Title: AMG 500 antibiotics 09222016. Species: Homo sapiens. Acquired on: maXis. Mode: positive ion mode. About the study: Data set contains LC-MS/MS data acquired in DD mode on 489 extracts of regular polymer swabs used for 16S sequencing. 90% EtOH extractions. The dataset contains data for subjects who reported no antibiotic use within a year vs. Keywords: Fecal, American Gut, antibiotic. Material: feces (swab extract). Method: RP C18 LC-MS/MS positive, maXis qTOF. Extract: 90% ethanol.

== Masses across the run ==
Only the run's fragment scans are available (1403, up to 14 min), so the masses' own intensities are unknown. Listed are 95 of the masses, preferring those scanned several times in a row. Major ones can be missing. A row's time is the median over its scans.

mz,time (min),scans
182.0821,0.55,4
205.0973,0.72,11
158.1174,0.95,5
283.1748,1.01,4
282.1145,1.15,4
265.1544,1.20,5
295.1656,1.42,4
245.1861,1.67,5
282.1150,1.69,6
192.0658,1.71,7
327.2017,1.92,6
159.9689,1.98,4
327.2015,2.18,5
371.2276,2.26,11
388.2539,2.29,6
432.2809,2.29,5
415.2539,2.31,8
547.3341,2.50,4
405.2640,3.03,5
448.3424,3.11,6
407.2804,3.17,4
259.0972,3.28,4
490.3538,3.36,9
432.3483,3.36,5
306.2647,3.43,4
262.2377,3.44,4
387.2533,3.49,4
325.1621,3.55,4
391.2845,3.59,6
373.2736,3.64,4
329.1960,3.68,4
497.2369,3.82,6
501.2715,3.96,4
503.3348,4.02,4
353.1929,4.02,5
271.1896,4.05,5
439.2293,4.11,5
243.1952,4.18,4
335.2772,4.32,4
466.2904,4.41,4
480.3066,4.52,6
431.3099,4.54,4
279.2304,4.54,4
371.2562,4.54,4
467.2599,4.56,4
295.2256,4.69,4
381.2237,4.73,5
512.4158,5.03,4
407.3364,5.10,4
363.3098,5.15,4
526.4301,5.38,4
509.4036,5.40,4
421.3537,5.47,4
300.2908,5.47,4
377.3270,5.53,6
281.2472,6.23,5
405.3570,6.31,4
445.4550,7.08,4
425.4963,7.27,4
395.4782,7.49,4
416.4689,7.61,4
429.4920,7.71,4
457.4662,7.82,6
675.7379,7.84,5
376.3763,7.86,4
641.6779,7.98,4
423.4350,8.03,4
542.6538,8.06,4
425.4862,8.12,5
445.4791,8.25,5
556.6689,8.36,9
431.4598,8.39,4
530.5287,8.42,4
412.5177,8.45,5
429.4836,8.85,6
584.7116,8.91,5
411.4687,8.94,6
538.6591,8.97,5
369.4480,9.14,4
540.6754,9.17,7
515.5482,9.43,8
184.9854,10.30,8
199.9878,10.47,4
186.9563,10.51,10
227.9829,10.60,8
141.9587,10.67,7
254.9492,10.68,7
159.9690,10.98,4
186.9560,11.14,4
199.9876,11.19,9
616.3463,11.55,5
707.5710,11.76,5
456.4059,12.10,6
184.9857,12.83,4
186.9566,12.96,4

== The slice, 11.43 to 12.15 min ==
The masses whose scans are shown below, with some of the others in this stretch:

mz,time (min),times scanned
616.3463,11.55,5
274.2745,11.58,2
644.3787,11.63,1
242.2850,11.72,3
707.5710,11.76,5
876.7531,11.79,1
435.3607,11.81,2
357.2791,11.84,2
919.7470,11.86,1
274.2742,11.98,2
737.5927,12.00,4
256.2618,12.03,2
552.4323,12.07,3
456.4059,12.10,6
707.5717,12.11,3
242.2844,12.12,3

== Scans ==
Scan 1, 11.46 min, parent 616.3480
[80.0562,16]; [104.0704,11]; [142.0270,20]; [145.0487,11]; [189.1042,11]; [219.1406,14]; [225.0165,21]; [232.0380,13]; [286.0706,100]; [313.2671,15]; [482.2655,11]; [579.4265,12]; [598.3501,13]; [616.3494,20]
By mass alone: 104.0704 C4H10NO2+.

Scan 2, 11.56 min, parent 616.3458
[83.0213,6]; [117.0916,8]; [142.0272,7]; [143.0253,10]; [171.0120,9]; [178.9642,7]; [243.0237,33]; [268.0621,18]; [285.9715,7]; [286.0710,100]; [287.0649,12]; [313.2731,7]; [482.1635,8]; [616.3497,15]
By mass alone: 117.0916 C6H13O2+.

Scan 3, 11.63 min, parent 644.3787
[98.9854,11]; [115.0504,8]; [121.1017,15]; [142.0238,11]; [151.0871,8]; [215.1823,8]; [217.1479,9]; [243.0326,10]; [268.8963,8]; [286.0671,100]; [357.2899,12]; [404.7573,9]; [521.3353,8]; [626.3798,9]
By mass alone: 121.1017 C9H13+.

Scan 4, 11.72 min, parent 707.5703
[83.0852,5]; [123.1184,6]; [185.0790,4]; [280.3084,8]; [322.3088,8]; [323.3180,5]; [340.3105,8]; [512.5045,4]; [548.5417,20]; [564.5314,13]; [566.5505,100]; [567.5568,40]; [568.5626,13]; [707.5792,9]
Best ion formula, uncertain: C38H80N2O7P+.
Peaks: 566.5505: C36H72NO3+; 564.5314: C36H70NO3+; 548.5417: C36H70NO2+; 512.5045: C32H66NO3+; 322.3088: C21H40NO+; 83.0852: C6H11+

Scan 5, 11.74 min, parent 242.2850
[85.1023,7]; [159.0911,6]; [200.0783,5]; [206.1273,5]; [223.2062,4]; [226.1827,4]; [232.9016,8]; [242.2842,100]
Best ion formula, uncertain: C16H36N+.

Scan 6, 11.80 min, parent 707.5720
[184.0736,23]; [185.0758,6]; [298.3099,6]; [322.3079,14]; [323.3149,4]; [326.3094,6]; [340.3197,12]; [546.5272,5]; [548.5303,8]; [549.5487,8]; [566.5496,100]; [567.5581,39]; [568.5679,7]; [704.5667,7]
Composition C38H80N2O7P+; not identified further. Class: Organic phosphoric acids and derivatives. This scan alone may not settle the call.
Peaks: 568.5679: C36H74NO3+; 566.5496: C36H72NO3+; 546.5272: C36H68NO2+; 340.3197: C21H42NO2+; 322.3079: C21H40NO+; 298.3099: C19H40NO+; 184.0736: C5H15NO4P+

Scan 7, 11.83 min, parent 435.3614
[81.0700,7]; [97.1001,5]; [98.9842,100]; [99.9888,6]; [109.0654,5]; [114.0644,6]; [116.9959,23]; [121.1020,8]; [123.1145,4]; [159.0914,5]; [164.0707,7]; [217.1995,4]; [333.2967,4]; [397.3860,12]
[M+H]+ of C24H51O4P; a weak lead is Tris(2-ethylhexyl)phosphate, CCCCC(CC)COP(=O)(OCC(CC)CCCC)OCC(CC)CCCC or something close to it. This scan alone may not settle the call.
Structure candidates for C24H51O4P [M+H]+, most likely first: Tris(2-ethylhexyl)phosphate, CCCCC(CC)COP(=O)(OCC(CC)CCCC)OCC(CC)CCCC (29%); didodecyl hydrogen phosphate, CCCCCCCCCCCCOP(=O)(O)OCCCCCCCCCCCC (7%); trioctyl phosphate, CCCCCCCCOP(=O)(OCCCCCCCC)OCCCCCCCC (3%); none of these (61%)
Peaks: 121.1020: C9H13+; 109.0654: C7H9O+; 98.9842: H4O4P+; 97.1001: C7H13+; 81.0700: C6H9+

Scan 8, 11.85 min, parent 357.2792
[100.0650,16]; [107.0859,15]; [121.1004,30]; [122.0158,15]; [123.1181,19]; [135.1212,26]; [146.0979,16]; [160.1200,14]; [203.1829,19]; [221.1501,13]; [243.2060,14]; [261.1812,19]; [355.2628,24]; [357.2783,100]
Best ion formula, uncertain: C24H37O2+.

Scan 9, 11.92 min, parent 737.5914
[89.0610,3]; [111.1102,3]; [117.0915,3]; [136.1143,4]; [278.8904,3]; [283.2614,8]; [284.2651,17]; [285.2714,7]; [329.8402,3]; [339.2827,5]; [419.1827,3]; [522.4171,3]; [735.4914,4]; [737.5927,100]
By mass alone: 89.0610 C4H9O2+. Commonly read as 89.0610 (polyethylene glycol unit), though other structures fit.

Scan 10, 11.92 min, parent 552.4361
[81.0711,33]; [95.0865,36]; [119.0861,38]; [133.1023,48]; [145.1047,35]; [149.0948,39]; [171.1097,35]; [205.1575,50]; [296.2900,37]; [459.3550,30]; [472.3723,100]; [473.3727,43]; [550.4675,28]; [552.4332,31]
By mass alone: 133.1023 C10H13+, 119.0861 C9H11+, 95.0865 C7H11+, 81.0711 C6H9+.

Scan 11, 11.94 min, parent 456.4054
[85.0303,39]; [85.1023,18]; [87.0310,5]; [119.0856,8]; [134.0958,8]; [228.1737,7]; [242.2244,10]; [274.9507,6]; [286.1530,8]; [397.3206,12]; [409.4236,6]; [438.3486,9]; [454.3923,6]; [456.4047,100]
Best ion formula, uncertain: C27H54NO4+.

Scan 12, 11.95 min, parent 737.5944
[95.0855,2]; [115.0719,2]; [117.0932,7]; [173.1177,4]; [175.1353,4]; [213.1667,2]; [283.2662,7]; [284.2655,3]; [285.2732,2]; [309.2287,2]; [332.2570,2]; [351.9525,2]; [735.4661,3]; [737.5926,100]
By mass alone: 95.0855 C7H11+.

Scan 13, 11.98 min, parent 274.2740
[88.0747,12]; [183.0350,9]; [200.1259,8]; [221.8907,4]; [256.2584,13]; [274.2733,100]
Composition C16H36NO2+; not identified further.

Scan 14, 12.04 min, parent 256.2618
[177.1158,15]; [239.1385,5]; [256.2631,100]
Composition C16H34NO+; not identified further. This scan alone may not settle the call.

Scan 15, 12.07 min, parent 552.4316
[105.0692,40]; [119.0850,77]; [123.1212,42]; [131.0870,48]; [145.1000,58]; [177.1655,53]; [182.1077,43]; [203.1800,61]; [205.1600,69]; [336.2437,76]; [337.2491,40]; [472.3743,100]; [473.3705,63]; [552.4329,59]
By mass alone: 119.0850 C9H11+.

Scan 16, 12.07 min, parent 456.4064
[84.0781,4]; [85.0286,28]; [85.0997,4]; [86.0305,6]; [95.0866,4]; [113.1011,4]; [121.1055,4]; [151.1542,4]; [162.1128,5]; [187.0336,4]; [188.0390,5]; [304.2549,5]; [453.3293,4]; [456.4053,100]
Best ion formula, uncertain: C27H54NO4+.

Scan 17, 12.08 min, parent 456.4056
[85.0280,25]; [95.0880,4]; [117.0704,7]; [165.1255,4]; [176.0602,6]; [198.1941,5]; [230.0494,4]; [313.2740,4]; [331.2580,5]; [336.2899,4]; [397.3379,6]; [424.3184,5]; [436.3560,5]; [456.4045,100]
Best ion formula, uncertain: C27H54NO4+.

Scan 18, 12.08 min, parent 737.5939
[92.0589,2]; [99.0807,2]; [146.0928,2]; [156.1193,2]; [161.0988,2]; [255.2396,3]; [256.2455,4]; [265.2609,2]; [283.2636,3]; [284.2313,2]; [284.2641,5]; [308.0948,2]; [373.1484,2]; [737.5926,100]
Unassigned.

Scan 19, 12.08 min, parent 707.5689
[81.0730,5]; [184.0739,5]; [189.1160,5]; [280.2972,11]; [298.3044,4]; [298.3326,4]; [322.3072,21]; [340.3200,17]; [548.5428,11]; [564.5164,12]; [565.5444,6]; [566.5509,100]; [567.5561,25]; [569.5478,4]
Best ion formula, uncertain: C38H80N2O7P+.
Peaks: 569.5478: C36H73O4+; 566.5509: C36H72NO3+; 548.5428: C36H70NO2+; 340.3200: C21H42NO2+; 184.0739: C5H15NO4P+

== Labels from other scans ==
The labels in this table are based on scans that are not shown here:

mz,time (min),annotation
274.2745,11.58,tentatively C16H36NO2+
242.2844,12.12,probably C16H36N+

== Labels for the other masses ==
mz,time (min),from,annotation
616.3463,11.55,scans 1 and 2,unknown
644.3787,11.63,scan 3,unknown
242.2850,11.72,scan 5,tentatively C16H36N+
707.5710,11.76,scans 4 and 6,tentatively C38H80N2O7P+
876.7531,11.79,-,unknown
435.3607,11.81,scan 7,"tentatively Tris(2-ethylhexyl)phosphate or an isomer, C24H51O4P [M+H]+, usually a lab contaminant"
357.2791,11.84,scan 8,tentatively C24H37O2+
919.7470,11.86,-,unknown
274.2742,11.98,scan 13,probably C16H36NO2+
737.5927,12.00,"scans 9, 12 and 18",unknown
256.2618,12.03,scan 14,probably C16H34NO+
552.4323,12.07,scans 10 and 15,unknown
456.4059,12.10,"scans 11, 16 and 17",tentatively C27H54NO4+
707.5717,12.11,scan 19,tentatively C38H80N2O7P+